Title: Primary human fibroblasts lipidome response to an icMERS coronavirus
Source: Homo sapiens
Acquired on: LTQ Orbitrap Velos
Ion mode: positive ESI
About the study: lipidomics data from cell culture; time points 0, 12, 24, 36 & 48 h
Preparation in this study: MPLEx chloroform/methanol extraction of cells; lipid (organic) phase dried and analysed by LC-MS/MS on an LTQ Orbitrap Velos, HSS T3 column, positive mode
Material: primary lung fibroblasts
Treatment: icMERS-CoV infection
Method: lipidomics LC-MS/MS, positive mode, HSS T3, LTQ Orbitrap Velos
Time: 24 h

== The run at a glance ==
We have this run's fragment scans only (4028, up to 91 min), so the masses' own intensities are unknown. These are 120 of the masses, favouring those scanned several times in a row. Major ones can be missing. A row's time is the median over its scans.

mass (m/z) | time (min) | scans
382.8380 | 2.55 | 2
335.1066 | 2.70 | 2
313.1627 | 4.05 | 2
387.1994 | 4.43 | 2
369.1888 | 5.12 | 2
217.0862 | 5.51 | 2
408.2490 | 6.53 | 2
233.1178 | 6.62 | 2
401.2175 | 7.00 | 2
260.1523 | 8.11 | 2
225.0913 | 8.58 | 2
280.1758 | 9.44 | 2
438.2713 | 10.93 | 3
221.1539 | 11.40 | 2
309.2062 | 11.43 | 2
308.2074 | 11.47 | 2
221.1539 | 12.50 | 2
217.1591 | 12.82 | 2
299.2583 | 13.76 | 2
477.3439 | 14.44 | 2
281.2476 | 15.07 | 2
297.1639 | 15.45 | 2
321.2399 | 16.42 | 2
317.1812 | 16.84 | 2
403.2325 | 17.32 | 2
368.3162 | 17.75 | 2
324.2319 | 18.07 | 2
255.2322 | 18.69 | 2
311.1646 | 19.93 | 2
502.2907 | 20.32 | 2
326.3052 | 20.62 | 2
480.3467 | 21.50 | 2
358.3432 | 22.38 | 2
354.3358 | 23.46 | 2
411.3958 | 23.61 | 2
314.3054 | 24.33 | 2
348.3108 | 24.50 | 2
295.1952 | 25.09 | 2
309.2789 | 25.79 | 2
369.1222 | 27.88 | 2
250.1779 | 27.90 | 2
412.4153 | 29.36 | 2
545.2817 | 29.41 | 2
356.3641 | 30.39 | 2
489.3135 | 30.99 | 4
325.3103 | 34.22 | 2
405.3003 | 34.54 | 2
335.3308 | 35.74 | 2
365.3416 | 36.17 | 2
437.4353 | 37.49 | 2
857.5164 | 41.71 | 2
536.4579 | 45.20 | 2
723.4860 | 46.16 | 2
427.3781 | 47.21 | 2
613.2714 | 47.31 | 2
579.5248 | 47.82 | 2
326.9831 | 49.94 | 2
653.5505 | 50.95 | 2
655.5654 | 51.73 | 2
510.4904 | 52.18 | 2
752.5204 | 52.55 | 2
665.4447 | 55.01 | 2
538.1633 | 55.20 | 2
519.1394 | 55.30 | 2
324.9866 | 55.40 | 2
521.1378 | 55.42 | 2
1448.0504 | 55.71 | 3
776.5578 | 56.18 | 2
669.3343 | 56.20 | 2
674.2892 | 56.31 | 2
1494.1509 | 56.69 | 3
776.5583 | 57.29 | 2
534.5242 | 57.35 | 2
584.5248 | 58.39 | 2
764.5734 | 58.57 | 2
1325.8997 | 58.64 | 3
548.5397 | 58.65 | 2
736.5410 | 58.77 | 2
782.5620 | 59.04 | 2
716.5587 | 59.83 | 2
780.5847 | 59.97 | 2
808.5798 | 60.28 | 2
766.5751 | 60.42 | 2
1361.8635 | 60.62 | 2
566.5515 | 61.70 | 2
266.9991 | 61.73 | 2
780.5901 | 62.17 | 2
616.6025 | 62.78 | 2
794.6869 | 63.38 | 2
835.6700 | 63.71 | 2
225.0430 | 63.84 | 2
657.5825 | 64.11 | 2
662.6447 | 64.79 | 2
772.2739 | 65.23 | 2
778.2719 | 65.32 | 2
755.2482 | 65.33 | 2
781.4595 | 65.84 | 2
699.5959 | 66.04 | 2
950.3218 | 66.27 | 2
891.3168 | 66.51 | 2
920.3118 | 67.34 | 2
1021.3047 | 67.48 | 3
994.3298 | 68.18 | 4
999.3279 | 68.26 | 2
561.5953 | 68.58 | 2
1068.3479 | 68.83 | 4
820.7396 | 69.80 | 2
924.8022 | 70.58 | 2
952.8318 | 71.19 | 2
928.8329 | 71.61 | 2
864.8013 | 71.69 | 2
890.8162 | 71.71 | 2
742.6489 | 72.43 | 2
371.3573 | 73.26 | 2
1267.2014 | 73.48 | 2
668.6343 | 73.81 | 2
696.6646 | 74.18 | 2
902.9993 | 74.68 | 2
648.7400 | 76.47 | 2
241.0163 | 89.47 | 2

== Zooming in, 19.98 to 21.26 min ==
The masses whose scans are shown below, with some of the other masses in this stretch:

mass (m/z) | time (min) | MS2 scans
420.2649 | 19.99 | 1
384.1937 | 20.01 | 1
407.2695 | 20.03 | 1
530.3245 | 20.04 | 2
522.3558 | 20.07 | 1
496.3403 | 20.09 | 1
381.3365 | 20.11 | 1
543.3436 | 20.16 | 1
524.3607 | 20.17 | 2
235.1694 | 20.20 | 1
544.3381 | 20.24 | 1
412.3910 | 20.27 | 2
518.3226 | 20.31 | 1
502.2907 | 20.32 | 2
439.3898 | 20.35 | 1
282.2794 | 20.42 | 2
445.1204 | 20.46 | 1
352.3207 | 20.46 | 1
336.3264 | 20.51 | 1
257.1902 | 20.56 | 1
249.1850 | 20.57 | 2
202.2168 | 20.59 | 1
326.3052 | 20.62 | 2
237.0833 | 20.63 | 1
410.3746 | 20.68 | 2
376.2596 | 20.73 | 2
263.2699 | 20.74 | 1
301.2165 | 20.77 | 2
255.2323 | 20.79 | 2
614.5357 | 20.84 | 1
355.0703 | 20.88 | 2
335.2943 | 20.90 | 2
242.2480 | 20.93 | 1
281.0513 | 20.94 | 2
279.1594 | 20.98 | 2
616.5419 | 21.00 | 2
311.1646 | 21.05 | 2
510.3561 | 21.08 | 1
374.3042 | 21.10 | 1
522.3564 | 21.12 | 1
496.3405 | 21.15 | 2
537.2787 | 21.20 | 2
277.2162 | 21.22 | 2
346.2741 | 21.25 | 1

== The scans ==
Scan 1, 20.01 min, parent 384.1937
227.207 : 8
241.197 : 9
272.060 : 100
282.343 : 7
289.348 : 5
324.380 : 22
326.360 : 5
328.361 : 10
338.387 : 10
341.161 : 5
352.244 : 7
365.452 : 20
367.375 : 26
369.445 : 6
Composition C24H27NNaO2+; not identified further. This ion alone may not settle the call. Much of the strong signal is not assigned to this ion.

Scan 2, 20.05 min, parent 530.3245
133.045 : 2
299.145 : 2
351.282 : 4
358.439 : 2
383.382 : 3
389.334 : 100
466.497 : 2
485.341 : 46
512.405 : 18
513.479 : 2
Composition C27H49NO7P+; not identified further. Likely class: Glycerophospholipids. A better scan would help confirm this.

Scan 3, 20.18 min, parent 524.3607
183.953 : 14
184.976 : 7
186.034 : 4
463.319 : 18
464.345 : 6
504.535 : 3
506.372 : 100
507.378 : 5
Ion formula probably C26H53NO7P+. The selected precursor is its M+2 isotope peak.

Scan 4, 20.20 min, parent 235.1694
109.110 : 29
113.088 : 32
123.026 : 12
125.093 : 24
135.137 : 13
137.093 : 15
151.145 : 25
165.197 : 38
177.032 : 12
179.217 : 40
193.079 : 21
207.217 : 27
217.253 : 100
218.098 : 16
Composition C15H23O2+; not identified further. A better scan would help confirm this. Much of the strong signal is not assigned to this ion.

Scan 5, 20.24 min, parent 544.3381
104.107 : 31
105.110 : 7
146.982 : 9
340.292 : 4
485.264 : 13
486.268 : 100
Composition C26H52NNaO7P+; not identified further.

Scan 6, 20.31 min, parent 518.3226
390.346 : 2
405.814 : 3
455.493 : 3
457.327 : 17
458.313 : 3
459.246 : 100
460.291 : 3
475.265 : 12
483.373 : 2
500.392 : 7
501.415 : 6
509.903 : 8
Ion formula probably C24H50NNaO7P+.

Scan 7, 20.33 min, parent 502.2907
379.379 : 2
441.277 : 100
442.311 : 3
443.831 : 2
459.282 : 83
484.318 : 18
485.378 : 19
Composition C23H46NNaO7P+; not identified further. A better scan would help confirm this.

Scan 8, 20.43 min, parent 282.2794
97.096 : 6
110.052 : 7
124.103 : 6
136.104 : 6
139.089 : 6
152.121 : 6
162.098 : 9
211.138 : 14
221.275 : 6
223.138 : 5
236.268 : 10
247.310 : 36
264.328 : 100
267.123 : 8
Ion formula probably C18H36NO+. Much of the strong signal is not assigned to this ion.

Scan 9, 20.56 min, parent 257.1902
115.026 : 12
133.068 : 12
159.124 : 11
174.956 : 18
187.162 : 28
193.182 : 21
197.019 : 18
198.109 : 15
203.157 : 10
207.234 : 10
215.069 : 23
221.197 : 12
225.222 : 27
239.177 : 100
Ion formula probably C18H25O+. A better scan would help confirm this. Much of the strong signal is not assigned to this ion.

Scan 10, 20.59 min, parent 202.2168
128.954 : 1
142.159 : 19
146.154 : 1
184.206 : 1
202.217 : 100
Ion C12H28NO+, likely [M+H]+ of C12H27NO; structure open.
Peak formulas, by exact mass: 202.217 C12H28NO+ precursor; 184.206 C12H26N+ loss of H2O; 142.159 C9H20N+ loss of C3H8O

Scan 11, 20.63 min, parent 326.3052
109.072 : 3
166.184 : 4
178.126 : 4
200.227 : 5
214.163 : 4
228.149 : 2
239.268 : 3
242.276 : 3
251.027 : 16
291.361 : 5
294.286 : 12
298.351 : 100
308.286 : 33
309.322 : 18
Composition C20H40NO2+; not identified further. Much of the strong signal is not assigned to this ion.

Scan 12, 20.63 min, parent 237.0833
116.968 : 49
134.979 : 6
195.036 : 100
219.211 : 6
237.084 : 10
Reads as inorganic or metal-containing ion.

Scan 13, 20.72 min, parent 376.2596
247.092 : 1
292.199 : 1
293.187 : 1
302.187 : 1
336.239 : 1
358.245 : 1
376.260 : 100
Tentatively CC(C)(C)C(=O)Nc1cc(NC(=O)C(C)(C)C)cc(NC(=O)C(C)(C)C)c1 or a related isomer (C21H33N3O3, [M+H]+).
Ranked candidates for C21H33N3O3 [M+H]+: CC(C)(C)C(=O)Nc1cc(NC(=O)C(C)(C)C)cc(NC(=O)C(C)(C)C)c1 0.31; CCC1C=CCCC2(CC3CCC4CC5(NC(=N2)N34)OC(C)CCC5O)O1 0.04; other 0.65
Peak formulas, by exact mass: 376.260 C21H34N3O3+ precursor; 336.239 C19H32N2O3+•; 302.187 C17H24N3O2+ loss of C4H10O; 293.187 C16H25N2O3+ loss of C5H9N

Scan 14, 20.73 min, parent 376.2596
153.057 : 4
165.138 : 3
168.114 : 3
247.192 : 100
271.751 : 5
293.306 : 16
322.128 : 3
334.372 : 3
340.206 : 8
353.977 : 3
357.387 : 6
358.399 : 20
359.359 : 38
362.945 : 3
Ion C21H34N3O3+, likely [M+H]+ of C21H33N3O3; structure open. A better scan would help confirm this.
Ranked candidates for C21H33N3O3 [M+H]+: CC(C)(C)C(=O)Nc1cc(NC(=O)C(C)(C)C)cc(NC(=O)C(C)(C)C)c1 0.41; CCC1C=CCCC2(CC3CCC4CC5(NC(=N2)N34)OC(C)CCC5O)O1 0.03; other 0.56
Peak formulas, by exact mass: 247.192 C16H25NO+•

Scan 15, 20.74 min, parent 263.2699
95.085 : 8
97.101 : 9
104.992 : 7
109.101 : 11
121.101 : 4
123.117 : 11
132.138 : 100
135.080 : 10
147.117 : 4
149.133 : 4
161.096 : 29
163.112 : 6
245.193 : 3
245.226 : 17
Possibly a dimer of the ion at 132.138. Small ions: 132.138 C7H18NO+.

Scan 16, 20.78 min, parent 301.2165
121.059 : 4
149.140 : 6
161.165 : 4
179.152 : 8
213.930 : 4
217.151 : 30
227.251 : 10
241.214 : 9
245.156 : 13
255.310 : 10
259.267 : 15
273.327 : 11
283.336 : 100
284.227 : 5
Composition C20H29O2+; not identified further. A better scan would help confirm this. Much of the strong signal is not assigned to this ion.

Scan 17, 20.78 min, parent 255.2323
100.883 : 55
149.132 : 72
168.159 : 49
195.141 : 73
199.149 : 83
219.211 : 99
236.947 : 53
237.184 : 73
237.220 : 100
Ion C16H31O2+, likely [M+H]+ of C16H30O2; structure open.

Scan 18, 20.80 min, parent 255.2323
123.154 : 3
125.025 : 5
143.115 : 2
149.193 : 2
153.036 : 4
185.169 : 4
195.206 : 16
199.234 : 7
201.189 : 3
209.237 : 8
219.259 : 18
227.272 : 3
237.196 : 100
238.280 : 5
Ion formula probably C16H31O2+. A better scan would help confirm this. Much of the strong signal is not assigned to this ion.

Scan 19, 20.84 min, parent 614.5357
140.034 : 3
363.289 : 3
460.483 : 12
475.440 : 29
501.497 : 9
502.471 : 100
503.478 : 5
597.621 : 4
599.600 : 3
Ion formula probably C36H72NO6+. A better scan would help confirm this.

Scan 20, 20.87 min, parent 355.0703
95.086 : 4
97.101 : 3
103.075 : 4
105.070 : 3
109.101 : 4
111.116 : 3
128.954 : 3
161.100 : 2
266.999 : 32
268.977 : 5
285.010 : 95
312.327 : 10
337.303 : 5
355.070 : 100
Reads as siloxane background ion.

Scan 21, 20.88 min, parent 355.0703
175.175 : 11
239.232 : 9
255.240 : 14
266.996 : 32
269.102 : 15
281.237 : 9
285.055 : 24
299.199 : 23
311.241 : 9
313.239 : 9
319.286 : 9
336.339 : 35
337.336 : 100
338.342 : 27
Reads as siloxane background ion. A better scan would help confirm this.

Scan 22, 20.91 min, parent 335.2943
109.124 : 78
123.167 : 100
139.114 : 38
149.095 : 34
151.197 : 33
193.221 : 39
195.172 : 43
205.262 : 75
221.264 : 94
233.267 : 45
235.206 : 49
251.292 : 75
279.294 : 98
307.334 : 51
Composition C22H39O2+; not identified further. A better scan would help confirm this. Much of the strong signal is not assigned to this ion.

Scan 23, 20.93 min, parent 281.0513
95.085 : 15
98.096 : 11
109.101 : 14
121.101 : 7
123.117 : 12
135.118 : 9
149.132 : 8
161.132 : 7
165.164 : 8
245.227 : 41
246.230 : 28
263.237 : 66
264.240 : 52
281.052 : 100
Small ions: 98.096 C6H12N+.

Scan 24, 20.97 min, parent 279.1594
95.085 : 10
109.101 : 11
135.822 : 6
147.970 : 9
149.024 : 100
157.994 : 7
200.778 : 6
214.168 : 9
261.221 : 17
Ion C16H23O4+, likely [M+H]+ of C16H22O4; structure open. Likely class: Benzene and substituted derivatives. A better scan would help confirm this.
Peak formulas, by exact mass: 149.024 C8H5O3+; 109.101 C8H13+; 95.085 C7H11+

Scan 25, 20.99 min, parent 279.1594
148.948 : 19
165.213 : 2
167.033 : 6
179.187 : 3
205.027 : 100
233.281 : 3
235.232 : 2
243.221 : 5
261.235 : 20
Composition C16H23O4+; not identified further. A better scan would help confirm this. Much of the strong signal is not assigned to this ion.

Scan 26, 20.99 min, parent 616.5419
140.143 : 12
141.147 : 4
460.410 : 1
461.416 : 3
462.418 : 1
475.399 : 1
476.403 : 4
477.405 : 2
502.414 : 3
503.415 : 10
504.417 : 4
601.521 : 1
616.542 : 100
Ion formula probably C36H72NO6+. The selected precursor is its M+2 isotope peak.

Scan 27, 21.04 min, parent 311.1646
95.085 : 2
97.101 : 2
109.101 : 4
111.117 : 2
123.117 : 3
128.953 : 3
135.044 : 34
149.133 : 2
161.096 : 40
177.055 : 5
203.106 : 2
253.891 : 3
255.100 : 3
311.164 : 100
Formula C20H22O3, ion [M+H]+. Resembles Avobenzone (c1cc(OC)ccc1C(=O)CC(=O)c1ccc(C(C)(C)C)cc1) but not peak for peak; possibly an isomer. Belongs to Phenylpropanoids and polyketides / Linear 1,3-diarylpropanoids.
Peak formulas, by exact mass: 311.164 C20H23O3+ precursor; 203.106 C13H15O2+; 177.055 C10H9O3+; 161.096 C11H13O+; 149.133 C11H17+; 135.044 C8H7O2+; 123.117 C9H15+; 111.117 C8H15+; 109.101 C8H13+; 97.101 C7H13+; 95.085 C7H11+

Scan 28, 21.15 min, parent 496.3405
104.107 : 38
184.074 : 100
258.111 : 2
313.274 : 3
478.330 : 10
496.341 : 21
lysophosphatidylcholine; LPC 16:0; C24H50NO7P; [M+H]+. The spectrum gives chain length, not branching or attachment site.
Peak formulas, by exact mass: 496.341 C24H51NO7P+ precursor; 478.330 C24H49NO6P+ loss of H2O; 184.074 C5H15NO4P+; 104.107 C5H14NO+

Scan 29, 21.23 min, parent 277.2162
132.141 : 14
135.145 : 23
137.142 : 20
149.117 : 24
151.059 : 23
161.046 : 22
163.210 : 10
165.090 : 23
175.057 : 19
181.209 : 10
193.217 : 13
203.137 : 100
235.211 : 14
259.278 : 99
Composition C18H29O2+; not identified further. A better scan would help confirm this. Much of the strong signal is not assigned to this ion.

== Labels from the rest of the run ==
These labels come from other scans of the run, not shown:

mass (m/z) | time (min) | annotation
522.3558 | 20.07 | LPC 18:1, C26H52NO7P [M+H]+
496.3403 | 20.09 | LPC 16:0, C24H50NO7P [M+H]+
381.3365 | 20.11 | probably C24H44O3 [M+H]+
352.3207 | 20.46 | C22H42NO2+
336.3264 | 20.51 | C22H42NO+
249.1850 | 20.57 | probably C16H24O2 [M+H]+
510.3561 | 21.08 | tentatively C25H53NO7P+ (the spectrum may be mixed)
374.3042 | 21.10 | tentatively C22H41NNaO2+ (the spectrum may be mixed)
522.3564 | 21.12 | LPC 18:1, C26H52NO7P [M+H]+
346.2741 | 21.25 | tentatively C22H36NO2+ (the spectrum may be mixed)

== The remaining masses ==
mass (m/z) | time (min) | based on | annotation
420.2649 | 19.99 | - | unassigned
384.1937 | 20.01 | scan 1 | probably C24H27NNaO2+ (the spectrum may be mixed)
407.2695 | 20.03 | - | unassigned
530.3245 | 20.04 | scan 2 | probably C27H49NO7P+
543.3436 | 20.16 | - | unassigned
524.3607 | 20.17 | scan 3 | perhaps an isotope peak of C26H53NO7P+
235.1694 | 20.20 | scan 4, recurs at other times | probably C15H23O2+ (the spectrum may be mixed) (perhaps background, or a peak's tail)
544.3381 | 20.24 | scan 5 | probably C26H52NNaO7P+
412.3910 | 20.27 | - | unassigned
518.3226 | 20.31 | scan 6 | tentatively C24H50NNaO7P+
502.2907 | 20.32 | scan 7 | probably C23H46NNaO7P+
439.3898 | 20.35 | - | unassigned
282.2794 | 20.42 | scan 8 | tentatively C18H36NO+ (the spectrum may be mixed)
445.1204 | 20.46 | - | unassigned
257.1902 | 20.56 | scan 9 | tentatively C18H25O+ (the spectrum may be mixed)
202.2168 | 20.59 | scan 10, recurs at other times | probably C12H27NO [M+H]+ (perhaps background, or a peak's tail)
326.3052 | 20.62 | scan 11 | probably C20H40NO2+ (the spectrum may be mixed)
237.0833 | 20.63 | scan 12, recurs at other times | probably an inorganic or metal-containing ion (perhaps background, or a peak's tail)
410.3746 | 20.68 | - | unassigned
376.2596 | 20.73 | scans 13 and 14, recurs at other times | tentatively CC(C)(C)C(=O)Nc1cc(NC(=O)C(C)(C)C)cc(NC(=O)C(C)(C)C)c1 or an isomer, C21H33N3O3 [M+H]+, usually a lab contaminant (perhaps background, or a peak's tail)
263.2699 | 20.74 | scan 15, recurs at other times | unassigned (perhaps background, or a peak's tail)
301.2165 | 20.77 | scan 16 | probably C20H29O2+ (the spectrum may be mixed)
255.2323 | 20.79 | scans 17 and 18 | probably C16H30O2 [M+H]+
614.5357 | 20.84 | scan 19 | tentatively C36H72NO6+
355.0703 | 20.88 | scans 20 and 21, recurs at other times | probably a siloxane background ion (perhaps background, or a peak's tail)
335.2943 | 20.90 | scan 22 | probably C22H39O2+ (the spectrum may be mixed)
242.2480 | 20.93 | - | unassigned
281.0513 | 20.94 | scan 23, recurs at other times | unassigned (perhaps background, or a peak's tail)
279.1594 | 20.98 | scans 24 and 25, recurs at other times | probably C16H22O4 [M+H]+ (perhaps background, or a peak's tail)
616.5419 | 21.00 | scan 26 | perhaps an isotope peak of C36H72NO6+
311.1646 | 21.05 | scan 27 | tentatively Avobenzone or an isomer, C20H22O3 [M+H]+
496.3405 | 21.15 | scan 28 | LPC 16:0, C24H50NO7P [M+H]+
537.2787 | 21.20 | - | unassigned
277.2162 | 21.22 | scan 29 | probably C18H29O2+ (the spectrum may be mixed)